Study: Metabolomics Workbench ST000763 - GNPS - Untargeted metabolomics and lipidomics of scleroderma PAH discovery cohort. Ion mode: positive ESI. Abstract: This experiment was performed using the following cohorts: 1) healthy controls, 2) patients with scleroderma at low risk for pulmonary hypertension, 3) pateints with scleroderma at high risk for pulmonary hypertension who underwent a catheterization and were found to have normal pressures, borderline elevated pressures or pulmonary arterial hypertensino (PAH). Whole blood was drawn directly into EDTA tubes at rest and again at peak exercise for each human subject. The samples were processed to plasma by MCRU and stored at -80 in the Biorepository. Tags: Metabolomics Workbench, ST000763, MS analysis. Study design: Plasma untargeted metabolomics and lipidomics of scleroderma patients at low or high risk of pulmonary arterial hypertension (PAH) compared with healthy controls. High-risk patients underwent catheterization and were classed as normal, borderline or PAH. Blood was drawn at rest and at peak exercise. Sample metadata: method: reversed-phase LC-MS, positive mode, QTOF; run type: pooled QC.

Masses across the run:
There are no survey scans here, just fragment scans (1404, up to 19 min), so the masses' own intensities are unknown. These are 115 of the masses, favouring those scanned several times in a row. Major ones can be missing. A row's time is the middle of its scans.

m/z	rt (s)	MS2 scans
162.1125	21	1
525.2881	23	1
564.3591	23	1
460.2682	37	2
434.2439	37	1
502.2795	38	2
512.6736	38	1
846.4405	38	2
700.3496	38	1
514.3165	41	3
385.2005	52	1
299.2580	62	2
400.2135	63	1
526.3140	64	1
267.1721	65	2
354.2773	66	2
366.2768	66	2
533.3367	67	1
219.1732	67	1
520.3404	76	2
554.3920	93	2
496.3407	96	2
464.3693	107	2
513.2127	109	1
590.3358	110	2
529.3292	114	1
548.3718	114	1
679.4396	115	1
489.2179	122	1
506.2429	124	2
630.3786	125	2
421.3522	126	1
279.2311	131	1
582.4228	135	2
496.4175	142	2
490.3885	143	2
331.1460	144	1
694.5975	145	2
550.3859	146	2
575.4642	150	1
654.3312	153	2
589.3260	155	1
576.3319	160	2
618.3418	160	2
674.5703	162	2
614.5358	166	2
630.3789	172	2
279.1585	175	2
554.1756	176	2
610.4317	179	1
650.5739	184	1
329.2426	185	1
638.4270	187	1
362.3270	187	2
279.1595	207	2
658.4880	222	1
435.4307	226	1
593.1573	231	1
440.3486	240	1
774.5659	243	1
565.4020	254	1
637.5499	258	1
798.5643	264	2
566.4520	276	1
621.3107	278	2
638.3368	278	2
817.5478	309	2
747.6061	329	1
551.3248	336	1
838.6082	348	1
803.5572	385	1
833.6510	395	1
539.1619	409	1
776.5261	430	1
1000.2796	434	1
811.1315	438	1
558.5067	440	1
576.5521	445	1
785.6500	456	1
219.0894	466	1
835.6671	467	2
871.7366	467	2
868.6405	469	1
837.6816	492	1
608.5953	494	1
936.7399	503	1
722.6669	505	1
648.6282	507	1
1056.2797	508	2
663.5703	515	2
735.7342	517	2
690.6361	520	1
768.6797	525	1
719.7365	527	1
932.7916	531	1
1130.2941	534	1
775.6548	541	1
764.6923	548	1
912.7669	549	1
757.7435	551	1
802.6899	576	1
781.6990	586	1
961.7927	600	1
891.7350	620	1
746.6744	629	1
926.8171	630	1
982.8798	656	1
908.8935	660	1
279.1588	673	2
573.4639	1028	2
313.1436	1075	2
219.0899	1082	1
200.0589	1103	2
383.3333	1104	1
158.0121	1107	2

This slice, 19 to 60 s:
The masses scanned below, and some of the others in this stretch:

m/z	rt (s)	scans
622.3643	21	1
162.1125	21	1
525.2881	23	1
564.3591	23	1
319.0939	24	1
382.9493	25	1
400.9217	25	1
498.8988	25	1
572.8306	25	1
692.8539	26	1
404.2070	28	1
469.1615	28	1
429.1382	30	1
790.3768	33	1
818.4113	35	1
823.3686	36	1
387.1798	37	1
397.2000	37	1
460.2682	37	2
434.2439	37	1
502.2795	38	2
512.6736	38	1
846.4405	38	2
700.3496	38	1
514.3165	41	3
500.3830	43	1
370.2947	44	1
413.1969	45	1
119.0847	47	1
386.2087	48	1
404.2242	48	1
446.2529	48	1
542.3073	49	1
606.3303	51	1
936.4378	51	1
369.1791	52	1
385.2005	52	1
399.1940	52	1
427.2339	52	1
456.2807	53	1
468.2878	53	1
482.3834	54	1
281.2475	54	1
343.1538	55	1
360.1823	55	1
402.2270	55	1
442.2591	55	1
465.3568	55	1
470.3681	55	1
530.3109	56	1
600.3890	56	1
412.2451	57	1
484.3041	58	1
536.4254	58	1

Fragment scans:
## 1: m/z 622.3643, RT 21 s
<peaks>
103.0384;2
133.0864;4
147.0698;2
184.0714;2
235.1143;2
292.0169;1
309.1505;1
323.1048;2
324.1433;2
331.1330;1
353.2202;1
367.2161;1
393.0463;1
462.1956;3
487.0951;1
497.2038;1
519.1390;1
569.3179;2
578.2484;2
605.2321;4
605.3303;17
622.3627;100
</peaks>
Low-mass fragments fit 133.0864 C6H13O3+, 103.0384 C4H7O3+.

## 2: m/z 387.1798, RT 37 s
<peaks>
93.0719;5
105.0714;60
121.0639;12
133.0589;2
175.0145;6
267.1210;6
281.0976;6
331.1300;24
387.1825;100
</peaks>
Composition C22H27O6+; not identified further. A better scan would help confirm this.

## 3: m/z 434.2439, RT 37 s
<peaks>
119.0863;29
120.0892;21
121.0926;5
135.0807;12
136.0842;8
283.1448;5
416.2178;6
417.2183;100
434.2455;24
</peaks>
Best ion formula, uncertain: C26H32N3O3+. A better scan would help confirm this. Estimated probability 0.76.
Peak assignments: m/z 119.0863 C9H11+; m/z 135.0807 C9H11O+; m/z 283.1448 C17H19N2O2+; m/z 417.2183 C26H29N2O3+ (loss of NH3); m/z 434.2455 C26H32N3O3+ precursor

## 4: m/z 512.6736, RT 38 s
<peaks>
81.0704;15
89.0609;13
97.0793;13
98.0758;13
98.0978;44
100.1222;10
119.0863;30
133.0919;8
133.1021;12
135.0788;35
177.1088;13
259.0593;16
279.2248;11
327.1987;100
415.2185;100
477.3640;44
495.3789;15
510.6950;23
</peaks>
Low-mass fragments fit 133.1021 C10H13+, 119.0863 C9H11+, 81.0704 C6H9+.

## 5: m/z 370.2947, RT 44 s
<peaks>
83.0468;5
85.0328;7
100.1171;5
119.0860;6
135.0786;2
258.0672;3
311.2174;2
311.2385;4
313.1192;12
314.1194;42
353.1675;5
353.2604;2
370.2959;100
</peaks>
Composition C21H40NO4+; not identified further. A better scan would help confirm this.

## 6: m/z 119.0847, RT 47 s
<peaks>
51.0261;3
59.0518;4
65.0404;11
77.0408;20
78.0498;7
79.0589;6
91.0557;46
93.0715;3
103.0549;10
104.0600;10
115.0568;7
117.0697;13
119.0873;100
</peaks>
Low-mass fragments fit 117.0697 C9H9+, 103.0549 C8H7+.

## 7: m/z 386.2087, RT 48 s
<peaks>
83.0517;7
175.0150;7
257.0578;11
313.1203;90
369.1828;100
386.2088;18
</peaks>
Best ion formula, uncertain: C19H33NO5P+. Estimated probability 0.57.
Peak assignments: m/z 175.0150 C6H8O4P+; m/z 257.0578 C11H14O5P+; m/z 313.1203 C15H22O5P+ (loss of C4H11N); m/z 369.1828 C19H30O5P+ (loss of NH3); m/z 386.2088 C19H33NO5P+ precursor

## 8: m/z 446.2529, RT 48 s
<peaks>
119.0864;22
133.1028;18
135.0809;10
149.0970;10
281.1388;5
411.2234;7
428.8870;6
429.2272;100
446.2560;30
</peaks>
Best ion formula, uncertain: C25H36NO6+. This ion alone may not settle the call. Estimated probability 0.61.
Peak assignments: m/z 119.0864 C9H11+; m/z 135.0809 C9H11O+; m/z 149.0970 C10H13O+; m/z 281.1388 C15H21O5+; m/z 429.2272 C25H33O6+ (loss of NH3); m/z 446.2560 C25H36NO6+ precursor

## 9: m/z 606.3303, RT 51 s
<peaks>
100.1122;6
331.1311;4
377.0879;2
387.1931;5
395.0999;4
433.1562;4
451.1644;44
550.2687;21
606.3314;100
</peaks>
Precursor loses C4H8 to 550.2687. Low-mass fragments fit 100.1122 C6H14N+.

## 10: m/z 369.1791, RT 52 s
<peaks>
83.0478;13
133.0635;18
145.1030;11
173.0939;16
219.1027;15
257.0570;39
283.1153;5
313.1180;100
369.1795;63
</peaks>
Best ion formula, uncertain: C21H25N2O4+. A better scan would help confirm this. Estimated probability 0.69.
Peak assignments: m/z 219.1027 C13H15O3+; m/z 257.0570 C13H9N2O4+; m/z 313.1180 C17H17N2O4+ (loss of C4H8); m/z 369.1795 C21H25N2O4+ precursor

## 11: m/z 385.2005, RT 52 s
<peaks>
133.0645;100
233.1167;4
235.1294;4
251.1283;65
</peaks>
Likely formula C23H28O5 ([M+H]+, ion C23H29O5+). Estimated probability 0.86.
Peak assignments: m/z 133.0645 C9H9O+; m/z 233.1167 C14H17O3+; m/z 251.1283 C14H19O4+

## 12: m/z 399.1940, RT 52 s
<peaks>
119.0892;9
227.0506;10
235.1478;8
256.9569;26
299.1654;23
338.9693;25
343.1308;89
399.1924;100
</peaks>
Formula candidates: C19H31N2O5S+, score 0.10. Precursor loses C4H8 to 343.1308.

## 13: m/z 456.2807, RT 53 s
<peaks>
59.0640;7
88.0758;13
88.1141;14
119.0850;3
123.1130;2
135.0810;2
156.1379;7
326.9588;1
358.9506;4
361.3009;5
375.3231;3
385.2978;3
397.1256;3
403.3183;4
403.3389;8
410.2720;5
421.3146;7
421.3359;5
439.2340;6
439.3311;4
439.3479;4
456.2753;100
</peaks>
Low-mass fragments fit 135.0810 C9H11O+, 119.0850 C9H11+, 88.0758 C4H10NO+.

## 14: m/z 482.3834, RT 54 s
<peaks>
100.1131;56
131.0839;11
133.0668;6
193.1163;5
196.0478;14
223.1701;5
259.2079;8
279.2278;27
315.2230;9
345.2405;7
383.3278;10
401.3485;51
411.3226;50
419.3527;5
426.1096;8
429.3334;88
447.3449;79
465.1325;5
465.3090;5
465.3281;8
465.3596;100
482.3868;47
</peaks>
Best ion formula, uncertain: C28H52NO5+. This ion alone may not settle the call.

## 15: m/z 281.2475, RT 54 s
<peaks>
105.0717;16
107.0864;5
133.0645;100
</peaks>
Composition C18H33O2+; not identified further. A better scan would help confirm this.

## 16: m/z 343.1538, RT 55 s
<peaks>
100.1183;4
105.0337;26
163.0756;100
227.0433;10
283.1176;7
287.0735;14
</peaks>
[M+H]+ of C20H22O5; best candidate, uncertain: Di(propylene glycol) dibenzoate, CC(COCC(C)OC(=O)c1ccccc1)OC(=O)c1ccccc1. Estimated probability 0.61.
Peak assignments: m/z 105.0337 C7H5O+; m/z 163.0756 C10H11O2+
Ranked candidates for C20H22O5 [M+H]+: Di(propylene glycol) dibenzoate, CC(COCC(C)OC(=O)c1ccccc1)OC(=O)c1ccccc1, p=0.61; 3-(3-benzoyloxypropoxy)propyl benzoate, O=C(OCCCOCCCOC(=O)c1ccccc1)c1ccccc1, p=0.13; 2-(2-benzoyloxypropoxy)propyl benzoate, CC(COC(=O)c1ccccc1)OCC(C)OC(=O)c1ccccc1, p=0.10; 2-(1-benzoyloxypropan-2-yloxy)propyl benzoate, CC(COC(=O)c1ccccc1)OC(C)COC(=O)c1ccccc1, p=0.06; 1-(1-benzoyloxypropoxy)propyl benzoate, CCC(OC(=O)c1ccccc1)OC(CC)OC(=O)c1ccccc1, p=0.04; other, p=0.06

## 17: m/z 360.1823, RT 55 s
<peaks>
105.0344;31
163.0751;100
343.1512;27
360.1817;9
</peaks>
Tentatively Di(propylene glycol) dibenzoate, CC(COCC(C)OC(=O)c1ccccc1)OC(=O)c1ccccc1 or a related isomer (C20H22O5, [M+NH4]+). Estimated probability 0.58.
Peak assignments: m/z 105.0344 C7H5O+; m/z 163.0751 C10H11O2+; m/z 360.1817 C20H26NO5+ precursor
Ranked candidates for C20H22O5 [M+NH4]+: Di(propylene glycol) dibenzoate, CC(COCC(C)OC(=O)c1ccccc1)OC(=O)c1ccccc1, p=0.40; 3-(3-benzoyloxypropoxy)propyl benzoate, O=C(OCCCOCCCOC(=O)c1ccccc1)c1ccccc1, p=0.08; 2-(2-benzoyloxypropoxy)propyl benzoate, CC(COC(=O)c1ccccc1)OCC(C)OC(=O)c1ccccc1, p=0.04; 2-(1-benzoyloxypropan-2-yloxy)propyl benzoate, CC(COC(=O)c1ccccc1)OC(C)COC(=O)c1ccccc1, p=0.03; other, p=0.45

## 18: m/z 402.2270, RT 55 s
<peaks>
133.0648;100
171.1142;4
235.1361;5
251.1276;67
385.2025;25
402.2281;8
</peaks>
Elutes with scan 11, and together they fit one molecule, C23H28O5, as [M+H]+ there and [M+NH4]+ here. The ion is then C23H32NO5+.
Peak assignments: m/z 133.0648 C9H9O+; m/z 251.1276 C14H19O4+; m/z 385.2025 C23H29O5+ (loss of NH3); m/z 402.2281 C23H32NO5+ precursor

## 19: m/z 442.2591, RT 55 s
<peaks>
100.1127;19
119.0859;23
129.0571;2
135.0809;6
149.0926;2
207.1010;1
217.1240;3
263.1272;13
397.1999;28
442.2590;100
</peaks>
Best ion formula, uncertain: C26H36NO5+. Estimated probability 0.56.
Peak assignments: m/z 100.1127 C6H14N+; m/z 119.0859 C9H11+; m/z 135.0809 C9H11O+; m/z 207.1010 C12H15O3+; m/z 263.1272 C15H19O4+; m/z 397.1999 C24H29O5+ (loss of C2H7N); m/z 442.2590 C26H36NO5+ precursor

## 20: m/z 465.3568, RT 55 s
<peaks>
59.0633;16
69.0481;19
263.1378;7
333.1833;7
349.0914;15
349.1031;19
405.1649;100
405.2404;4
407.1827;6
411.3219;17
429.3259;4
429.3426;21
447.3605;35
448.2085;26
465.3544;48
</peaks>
Best ion formula, uncertain: C28H49O5+. A better scan would help confirm this.

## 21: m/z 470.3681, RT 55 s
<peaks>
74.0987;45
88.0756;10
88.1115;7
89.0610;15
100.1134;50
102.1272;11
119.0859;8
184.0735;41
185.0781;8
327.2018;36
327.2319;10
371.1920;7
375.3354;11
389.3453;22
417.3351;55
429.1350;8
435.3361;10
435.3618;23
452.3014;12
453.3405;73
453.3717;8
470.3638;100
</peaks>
Precursor loses NH3 to 453.3405. Low-mass fragments fit 119.0859 C9H11+, 102.1272 C6H16N+, 88.1115 C5H14N+, 88.0756 C4H10NO+.

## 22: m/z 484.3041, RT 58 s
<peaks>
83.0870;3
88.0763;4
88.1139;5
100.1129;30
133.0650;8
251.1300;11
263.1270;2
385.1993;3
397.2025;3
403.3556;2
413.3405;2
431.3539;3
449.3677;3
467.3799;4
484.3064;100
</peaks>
Formula candidates: C29H42NO5+, score 0.19. Low-mass fragments fit 100.1129 C6H14N+, 88.0763 C4H10NO+.

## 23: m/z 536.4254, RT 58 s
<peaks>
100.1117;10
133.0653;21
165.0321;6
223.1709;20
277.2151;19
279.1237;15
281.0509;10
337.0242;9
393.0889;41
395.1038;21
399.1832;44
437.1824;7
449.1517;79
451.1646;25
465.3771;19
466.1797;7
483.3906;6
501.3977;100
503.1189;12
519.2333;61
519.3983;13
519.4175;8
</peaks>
Precursor loses NH3 to 519.3983. Low-mass fragments fit 100.1117 C6H14N+.

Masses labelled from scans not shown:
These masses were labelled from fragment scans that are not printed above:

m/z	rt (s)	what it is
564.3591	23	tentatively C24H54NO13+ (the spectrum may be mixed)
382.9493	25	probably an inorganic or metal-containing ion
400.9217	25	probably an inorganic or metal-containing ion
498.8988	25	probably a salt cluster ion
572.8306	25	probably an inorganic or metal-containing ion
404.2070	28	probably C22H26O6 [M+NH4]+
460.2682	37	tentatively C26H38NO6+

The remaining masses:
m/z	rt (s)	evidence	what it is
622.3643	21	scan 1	not assigned
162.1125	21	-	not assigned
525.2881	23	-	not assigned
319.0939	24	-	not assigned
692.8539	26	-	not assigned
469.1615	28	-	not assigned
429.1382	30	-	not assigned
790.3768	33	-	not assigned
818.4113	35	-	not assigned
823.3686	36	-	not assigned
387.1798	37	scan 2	probably C22H27O6+
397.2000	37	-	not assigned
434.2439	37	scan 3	tentatively C26H32N3O3+
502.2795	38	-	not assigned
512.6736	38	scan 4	not assigned
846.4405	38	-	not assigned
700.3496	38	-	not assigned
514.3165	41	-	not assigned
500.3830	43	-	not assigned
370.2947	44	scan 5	probably C21H40NO4+
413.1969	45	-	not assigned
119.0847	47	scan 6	not assigned
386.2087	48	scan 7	tentatively C19H33NO5P+
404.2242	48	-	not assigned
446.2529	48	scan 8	tentatively C25H36NO6+
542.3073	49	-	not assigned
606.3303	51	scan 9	not assigned
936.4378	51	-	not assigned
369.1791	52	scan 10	tentatively C21H25N2O4+
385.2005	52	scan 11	probably C23H28O5 [M+H]+
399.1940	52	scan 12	not assigned
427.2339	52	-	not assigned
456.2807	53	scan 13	not assigned
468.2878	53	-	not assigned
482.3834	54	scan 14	tentatively C28H52NO5+
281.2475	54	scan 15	probably C18H33O2+
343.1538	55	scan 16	tentatively Di(propylene glycol) dibenzoate, C20H22O5 [M+H]+, usually a lab contaminant
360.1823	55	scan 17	tentatively Di(propylene glycol) dibenzoate or an isomer, C20H22O5 [M+NH4]+, usually a lab contaminant
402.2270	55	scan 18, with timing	probably [M+NH4]+ of the molecule that gives 385.2005 (C23H28O5)
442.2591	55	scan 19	tentatively C26H36NO5+
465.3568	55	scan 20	tentatively C28H49O5+
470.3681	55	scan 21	not assigned
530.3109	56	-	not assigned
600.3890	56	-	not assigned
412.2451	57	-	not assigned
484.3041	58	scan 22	not assigned
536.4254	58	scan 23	not assigned

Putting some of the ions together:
- At 52 s, 2 masses probably come from one molecule, C23H28O5: 385.2005 [M+H]+ and 402.2270 [M+NH4]+.